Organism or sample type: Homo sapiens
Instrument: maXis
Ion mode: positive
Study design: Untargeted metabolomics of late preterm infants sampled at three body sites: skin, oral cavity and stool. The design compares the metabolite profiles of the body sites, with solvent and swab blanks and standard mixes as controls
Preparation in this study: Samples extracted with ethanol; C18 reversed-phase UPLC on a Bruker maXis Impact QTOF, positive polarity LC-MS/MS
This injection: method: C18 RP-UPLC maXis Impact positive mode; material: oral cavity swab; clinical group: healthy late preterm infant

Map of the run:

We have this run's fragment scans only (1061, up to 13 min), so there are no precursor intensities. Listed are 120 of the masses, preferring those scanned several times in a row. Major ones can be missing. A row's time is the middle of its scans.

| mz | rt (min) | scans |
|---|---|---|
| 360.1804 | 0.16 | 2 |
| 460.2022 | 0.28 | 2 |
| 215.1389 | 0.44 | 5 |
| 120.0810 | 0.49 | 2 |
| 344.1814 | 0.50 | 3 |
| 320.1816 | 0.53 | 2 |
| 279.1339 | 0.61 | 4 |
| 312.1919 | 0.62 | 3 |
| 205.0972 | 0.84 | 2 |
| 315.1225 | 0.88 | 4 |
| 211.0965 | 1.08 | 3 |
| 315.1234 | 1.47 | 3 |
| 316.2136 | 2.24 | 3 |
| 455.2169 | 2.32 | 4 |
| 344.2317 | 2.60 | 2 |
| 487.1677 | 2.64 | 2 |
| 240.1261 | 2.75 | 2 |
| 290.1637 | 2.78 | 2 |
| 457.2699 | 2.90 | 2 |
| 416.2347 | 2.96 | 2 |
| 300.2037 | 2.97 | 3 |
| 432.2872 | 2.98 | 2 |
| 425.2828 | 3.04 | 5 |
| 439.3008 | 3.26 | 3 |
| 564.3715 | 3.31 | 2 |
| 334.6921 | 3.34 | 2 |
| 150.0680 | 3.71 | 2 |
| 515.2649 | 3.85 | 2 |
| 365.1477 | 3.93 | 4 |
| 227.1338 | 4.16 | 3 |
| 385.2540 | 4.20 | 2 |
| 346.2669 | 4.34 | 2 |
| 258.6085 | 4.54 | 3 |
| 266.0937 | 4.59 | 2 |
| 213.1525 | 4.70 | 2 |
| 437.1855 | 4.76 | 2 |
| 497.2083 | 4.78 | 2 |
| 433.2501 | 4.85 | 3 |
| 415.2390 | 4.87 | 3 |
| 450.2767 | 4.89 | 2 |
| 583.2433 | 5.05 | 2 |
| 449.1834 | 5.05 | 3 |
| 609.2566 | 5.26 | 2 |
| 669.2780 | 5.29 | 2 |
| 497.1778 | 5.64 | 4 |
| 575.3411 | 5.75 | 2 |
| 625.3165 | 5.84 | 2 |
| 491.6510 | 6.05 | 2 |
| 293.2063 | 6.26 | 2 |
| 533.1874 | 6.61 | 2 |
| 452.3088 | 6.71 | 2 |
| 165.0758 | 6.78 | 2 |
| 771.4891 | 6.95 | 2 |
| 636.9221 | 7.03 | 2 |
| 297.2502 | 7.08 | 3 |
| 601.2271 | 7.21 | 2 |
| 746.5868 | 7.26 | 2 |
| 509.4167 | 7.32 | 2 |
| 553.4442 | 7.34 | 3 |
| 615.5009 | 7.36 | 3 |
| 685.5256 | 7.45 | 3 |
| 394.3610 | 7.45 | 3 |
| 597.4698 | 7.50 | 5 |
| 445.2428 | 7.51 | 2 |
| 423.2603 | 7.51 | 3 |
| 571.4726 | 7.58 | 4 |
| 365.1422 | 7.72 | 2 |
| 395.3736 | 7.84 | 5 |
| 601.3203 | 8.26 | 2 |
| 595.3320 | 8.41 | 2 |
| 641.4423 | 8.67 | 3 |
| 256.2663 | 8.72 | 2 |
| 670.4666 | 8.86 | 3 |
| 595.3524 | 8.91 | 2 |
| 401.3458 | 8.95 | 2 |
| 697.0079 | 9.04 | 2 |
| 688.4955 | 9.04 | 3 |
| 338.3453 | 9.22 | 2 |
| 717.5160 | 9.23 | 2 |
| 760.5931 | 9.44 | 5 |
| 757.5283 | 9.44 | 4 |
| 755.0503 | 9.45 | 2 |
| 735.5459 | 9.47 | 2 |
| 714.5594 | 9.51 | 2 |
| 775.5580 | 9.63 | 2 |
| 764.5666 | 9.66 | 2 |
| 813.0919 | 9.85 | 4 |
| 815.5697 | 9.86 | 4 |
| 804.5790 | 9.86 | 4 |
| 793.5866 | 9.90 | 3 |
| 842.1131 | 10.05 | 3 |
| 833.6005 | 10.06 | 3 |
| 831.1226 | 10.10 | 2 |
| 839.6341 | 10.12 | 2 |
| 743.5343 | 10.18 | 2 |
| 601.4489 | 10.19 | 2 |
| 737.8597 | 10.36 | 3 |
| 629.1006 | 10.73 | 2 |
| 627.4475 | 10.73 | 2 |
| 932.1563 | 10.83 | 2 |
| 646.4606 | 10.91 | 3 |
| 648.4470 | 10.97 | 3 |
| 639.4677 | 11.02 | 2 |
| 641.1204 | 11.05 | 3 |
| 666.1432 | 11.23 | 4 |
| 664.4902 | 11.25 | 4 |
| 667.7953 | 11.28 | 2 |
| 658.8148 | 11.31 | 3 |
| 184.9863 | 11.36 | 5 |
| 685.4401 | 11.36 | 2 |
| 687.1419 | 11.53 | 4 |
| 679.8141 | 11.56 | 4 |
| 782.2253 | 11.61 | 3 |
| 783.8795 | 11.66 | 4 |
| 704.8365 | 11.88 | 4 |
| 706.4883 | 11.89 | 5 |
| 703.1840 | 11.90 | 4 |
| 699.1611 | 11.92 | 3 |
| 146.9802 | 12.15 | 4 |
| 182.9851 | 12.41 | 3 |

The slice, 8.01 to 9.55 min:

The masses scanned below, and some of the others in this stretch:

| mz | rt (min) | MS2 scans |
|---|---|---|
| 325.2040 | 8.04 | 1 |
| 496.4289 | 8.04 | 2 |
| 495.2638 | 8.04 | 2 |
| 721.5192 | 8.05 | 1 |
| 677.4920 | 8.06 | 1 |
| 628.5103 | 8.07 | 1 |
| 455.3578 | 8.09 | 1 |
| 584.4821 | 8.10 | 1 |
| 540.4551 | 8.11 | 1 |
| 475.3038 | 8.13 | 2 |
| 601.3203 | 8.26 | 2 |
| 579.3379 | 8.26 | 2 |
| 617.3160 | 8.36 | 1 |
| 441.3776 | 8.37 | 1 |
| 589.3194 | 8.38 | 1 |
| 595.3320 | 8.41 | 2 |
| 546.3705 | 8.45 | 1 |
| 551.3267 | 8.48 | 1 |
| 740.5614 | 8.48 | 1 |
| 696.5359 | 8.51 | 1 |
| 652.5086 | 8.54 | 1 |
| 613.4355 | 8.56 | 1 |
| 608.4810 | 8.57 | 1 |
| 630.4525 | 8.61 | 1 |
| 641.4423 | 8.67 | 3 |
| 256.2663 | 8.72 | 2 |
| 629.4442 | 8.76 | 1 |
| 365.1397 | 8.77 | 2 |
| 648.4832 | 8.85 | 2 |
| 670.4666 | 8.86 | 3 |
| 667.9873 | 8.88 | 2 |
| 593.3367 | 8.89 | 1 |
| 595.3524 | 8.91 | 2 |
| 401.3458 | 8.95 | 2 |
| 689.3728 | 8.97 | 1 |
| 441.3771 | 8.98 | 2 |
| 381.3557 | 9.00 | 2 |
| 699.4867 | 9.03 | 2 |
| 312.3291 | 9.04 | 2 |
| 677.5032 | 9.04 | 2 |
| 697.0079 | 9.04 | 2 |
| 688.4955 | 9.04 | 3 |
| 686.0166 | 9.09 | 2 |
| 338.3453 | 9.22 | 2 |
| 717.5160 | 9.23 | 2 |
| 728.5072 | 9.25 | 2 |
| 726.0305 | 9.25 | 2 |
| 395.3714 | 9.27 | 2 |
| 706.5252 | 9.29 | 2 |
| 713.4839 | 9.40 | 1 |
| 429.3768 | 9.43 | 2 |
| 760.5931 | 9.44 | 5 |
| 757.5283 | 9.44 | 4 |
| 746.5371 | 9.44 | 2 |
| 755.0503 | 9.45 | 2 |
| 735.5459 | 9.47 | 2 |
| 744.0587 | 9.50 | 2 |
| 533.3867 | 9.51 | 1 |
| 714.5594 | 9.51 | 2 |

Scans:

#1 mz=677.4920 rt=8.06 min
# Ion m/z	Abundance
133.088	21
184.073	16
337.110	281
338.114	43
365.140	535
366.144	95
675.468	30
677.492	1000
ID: Ion formula probably C38H70NaO8+. Another ion of the same compound would help confirm this.

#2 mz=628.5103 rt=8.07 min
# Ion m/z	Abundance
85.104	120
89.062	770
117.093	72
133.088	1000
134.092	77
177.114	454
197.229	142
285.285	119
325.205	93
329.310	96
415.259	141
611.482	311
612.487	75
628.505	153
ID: Losses from the precursor: NH3 to 611.482. Small ions: 117.093 C6H13O2+, 89.062 C4H9O2+.

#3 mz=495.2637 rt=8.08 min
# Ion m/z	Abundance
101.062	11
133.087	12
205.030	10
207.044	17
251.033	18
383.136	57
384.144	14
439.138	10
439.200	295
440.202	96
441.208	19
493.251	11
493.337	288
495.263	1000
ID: Ion formula probably C30H40O4P+. A better scan would help confirm this.

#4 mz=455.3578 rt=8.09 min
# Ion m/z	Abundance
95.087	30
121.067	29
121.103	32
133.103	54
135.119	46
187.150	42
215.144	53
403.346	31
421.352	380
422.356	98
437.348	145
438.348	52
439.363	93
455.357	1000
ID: Ion formula C30H47O3+; adduct and structure open. A better scan would help confirm this.

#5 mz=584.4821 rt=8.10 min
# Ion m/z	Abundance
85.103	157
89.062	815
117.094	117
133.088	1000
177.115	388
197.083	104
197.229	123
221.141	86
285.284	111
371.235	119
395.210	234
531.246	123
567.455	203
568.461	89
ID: Ion formula probably C34H66NO6+. The call may need more than this one scan.
Annotated peaks:
197.229 = C14H29+
197.083 = C10H13O4+
85.103 = C6H13+

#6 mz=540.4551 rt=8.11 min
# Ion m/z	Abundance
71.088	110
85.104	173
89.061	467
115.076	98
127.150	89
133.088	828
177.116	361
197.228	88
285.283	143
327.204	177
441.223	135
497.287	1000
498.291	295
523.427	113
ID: Losses from the precursor: NH3 to 523.427. Small ions: 127.150 C9H19+, 89.061 C4H9O2+, 71.088 C5H11+.

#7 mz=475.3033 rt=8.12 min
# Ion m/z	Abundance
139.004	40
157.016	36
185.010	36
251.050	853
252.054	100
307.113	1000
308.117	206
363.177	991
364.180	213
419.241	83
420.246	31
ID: Ion C28H44O4P+, likely [M+H]+ of C28H43O4P; structure open.
Annotated peaks:
419.241 = C24H36O4P+ loss of C4H8
363.177 = C20H28O4P+
307.113 = C16H20O4P+

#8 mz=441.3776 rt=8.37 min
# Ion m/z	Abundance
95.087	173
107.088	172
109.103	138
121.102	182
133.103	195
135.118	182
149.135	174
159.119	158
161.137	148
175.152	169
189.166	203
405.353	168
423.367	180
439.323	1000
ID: Ion formula C30H49O2+; adduct and structure open. A better scan would help confirm this.
Annotated peaks:
423.367 = C30H47O+ loss of H2O
405.353 = C30H45+ loss of 2 H2O
189.166 = C14H21+
159.119 = C12H15+
135.118 = C10H15+
133.103 = C10H13+
121.102 = C9H13+
109.103 = C8H13+
95.087 = C7H11+

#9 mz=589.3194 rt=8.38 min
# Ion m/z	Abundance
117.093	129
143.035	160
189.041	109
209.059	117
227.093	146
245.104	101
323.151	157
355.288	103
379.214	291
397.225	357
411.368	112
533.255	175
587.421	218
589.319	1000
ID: Losses from the precursor: C4H8 to 533.255. Small ions: 117.093 C6H13O2+.

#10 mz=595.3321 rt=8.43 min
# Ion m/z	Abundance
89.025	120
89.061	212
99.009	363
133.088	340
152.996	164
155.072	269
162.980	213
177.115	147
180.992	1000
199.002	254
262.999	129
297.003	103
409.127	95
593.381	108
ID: Small ions: 99.009 C4H3O3+, 89.061 C4H9O2+.

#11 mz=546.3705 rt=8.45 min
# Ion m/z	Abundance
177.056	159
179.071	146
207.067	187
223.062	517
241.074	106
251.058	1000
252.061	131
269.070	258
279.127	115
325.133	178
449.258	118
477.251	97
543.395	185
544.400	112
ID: Ion C28H52NO9+, likely [M+NH4]+ of C28H48O9; structure open.
Annotated peaks:
251.058 = C12H11O6+
223.062 = C11H11O5+
207.067 = C11H11O4+
179.071 = C10H11O3+
177.056 = C10H9O3+

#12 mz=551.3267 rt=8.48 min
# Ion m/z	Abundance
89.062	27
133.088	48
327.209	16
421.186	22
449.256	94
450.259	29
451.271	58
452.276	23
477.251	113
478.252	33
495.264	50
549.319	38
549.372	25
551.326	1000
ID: Appears at about the same time as scan 11, and together they fit one molecule, C28H48O9, as [M+NH4]+ there and [M+Na]+ here. From this scan alone: Ion C33H44FN2O4+, likely [M+H]+ of C33H43FN2O4; structure open. A better scan would help confirm this.
Annotated peaks:
551.326 = C33H44FN2O4+ precursor
495.264 = C29H36FN2O4+ loss of C4H8
477.251 = C30H34FO4+ loss of C3H10N2
421.186 = C26H26FO4+
Ranked candidates for C33H43FN2O4 [M+H]+:
Cc1nc2c(cc(C3CCC(C)(C)CC3)n2C)c(-c2cc(F)c3c(c2C)CCCO3)c1C(OC(C)(C)C)C(=O)O, p=27%
something else, p=73%

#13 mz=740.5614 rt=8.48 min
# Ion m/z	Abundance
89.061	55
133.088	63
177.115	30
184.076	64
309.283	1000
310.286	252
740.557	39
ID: Ion C38H78NO12+, likely [M+NH4]+ of C38H74O12; structure open. A better scan would help confirm this.
Annotated peaks:
740.557 = C38H78NO12+ precursor
309.283 = C20H37O2+
184.076 = C12H10NO+
133.088 = C6H13O3+
89.061 = C4H9O2+
Ranked candidates for C38H74O12 [M+NH4]+:
CCCCCCCCC=CCCCCCCCC(=O)OCCOCCOCCOCCOCCOCCOCCOCCOCCOCCO (in silico), p=16%
something else, p=84%

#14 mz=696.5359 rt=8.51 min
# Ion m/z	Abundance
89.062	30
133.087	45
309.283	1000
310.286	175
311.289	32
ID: [M+NH4]+ of C36H70O11; a weak lead is CCCCCCCCC=CCCCCCCCC(=O)OCCOCCOCCOCCOCCOCCOCCOCCOCCO or something close to it.
Annotated peaks:
309.283 = C20H37O2+
133.087 = C6H13O3+

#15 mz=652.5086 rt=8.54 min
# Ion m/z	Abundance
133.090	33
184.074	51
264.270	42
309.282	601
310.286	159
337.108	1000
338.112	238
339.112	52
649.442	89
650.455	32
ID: Ion formula C34H70NO10+; adduct and structure open.

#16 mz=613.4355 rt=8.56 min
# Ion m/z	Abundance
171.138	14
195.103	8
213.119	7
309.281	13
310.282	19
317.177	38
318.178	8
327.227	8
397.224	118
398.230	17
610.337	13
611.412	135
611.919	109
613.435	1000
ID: Ion formula C32H62NaO9+; adduct and structure open. Another ion of the same compound would help confirm this.

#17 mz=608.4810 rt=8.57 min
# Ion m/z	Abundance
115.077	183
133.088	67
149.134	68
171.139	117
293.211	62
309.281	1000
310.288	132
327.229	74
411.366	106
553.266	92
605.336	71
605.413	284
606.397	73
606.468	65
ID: Ion C32H66NO9+, likely [M+NH4]+ of C32H62O9; structure open. A better scan would help confirm this.
Annotated peaks:
309.281 = C20H37O2+
293.211 = C18H29O3+
171.139 = C10H19O2+
149.134 = C11H17+
115.077 = C6H11O2+
Ranked candidates for C32H62O9 [M+NH4]+:
CCCCCCCCC=CCCCCCCCC(=O)OCCOCCOCCOCCOCCOCCOCCO (in silico), p=13%
something else, p=87%

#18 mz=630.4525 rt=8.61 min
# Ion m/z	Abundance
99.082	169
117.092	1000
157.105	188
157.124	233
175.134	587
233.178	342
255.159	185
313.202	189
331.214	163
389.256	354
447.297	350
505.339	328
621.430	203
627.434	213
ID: Ion formula probably C36H60N3O6+. The call may need more than this one scan.
Annotated peaks:
505.339 = C33H45O4+
313.202 = C17H29O5+
255.159 = C14H23O4+
175.134 = C9H19O3+
157.124 = C9H17O2+
117.092 = C6H13O2+
99.082 = C6H11O+

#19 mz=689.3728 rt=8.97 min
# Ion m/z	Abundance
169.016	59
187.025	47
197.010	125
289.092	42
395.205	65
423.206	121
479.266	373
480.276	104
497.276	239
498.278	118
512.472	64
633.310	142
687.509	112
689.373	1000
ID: Losses from the precursor: C4H8 to 633.310.

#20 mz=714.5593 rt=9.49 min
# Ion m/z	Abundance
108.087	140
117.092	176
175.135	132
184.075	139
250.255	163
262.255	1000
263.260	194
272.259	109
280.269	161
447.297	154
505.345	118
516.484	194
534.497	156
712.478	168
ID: A weak lead: HexCer 34:2;O3, C40H75NO9, [M+H]+. A better scan would help confirm this.
Annotated peaks:
516.484 = C34H62NO2+
505.345 = C26H49O9+
447.297 = C23H43O8+
272.259 = C16H34NO2+
262.255 = C18H32N+
250.255 = C17H32N+
184.075 = C12H10NO+
175.135 = C9H19O3+
117.092 = C6H13O2+

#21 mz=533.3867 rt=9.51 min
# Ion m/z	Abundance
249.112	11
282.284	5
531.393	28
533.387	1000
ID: Ion formula probably C30H54NaO6+. Another ion of the same compound would help confirm this.

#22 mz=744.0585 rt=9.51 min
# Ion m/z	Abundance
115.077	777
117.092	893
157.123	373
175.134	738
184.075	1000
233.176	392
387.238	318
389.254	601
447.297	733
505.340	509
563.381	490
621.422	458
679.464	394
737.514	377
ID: Not annotated.

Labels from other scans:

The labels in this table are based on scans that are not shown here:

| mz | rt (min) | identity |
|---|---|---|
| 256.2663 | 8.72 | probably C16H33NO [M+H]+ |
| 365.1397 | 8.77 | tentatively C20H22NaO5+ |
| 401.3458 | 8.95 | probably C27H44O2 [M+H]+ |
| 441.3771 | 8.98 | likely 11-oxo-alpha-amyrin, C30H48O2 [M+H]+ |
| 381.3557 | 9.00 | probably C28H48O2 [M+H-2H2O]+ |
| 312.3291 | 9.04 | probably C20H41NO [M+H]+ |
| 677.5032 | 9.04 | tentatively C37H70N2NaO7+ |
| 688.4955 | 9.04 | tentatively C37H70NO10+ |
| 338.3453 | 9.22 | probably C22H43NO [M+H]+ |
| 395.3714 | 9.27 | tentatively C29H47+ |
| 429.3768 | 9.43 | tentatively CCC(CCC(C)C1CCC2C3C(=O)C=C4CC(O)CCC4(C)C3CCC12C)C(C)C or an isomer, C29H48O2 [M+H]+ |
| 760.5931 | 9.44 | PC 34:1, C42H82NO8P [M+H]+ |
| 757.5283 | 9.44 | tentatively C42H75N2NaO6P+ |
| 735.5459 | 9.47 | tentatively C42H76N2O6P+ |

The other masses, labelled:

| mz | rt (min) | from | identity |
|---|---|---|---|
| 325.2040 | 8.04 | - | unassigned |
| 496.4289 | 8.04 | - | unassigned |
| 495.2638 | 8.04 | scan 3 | tentatively C30H40O4P+ |
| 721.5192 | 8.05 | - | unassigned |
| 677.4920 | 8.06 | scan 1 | tentatively C38H70NaO8+ |
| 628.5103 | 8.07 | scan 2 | unassigned |
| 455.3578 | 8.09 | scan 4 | probably C30H47O3+ |
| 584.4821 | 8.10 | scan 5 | tentatively C34H66NO6+ |
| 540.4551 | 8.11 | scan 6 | unassigned |
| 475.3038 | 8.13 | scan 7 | probably C28H43O4P [M+H]+ |
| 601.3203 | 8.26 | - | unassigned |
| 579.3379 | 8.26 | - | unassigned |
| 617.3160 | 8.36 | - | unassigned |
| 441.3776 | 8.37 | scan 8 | probably C30H49O2+ |
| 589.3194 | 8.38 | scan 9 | unassigned |
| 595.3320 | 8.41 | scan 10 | unassigned |
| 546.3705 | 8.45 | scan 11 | probably C28H48O9 [M+NH4]+ |
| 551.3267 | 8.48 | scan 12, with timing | probably C33H43FN2O4 [M+H]+, though it may just be [M+Na]+ of the molecule that gives 546.3705 (C28H48O9) |
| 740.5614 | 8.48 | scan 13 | probably C38H74O12 [M+NH4]+ |
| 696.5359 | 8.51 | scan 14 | tentatively CCCCCCCCC=CCCCCCCCC(=O)OCCOCCOCCOCCOCCOCCOCCOCCOCCO or an isomer, C36H70O11 [M+NH4]+, usually a lab contaminant |
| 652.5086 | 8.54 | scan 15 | probably C34H70NO10+ |
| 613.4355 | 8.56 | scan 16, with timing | probably [M+Na]+ of the molecule that gives 608.4810 (C32H62O9) |
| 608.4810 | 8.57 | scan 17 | probably C32H62O9 [M+NH4]+ |
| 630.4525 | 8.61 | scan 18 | tentatively C36H60N3O6+ |
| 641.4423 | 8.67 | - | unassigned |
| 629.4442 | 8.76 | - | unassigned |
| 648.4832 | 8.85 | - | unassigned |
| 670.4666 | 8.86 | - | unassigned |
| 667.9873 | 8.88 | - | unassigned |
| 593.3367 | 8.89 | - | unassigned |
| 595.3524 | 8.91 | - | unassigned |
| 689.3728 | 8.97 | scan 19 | unassigned |
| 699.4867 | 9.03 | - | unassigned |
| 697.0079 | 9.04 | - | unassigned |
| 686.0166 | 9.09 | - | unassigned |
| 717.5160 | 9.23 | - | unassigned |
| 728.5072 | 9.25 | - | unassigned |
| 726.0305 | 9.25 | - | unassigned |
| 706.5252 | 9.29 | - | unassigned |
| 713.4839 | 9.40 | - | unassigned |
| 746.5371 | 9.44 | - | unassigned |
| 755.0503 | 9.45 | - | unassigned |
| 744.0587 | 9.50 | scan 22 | unassigned |
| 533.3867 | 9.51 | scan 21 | tentatively C30H54NaO6+ |
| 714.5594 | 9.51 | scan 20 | tentatively HexCer 34:2;O3, C40H75NO9 [M+H]+ |

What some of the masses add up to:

- At 8.57 min, 2 masses probably come from one molecule, C32H62O9: 608.4810 [M+NH4]+ and 613.4355 [M+Na]+.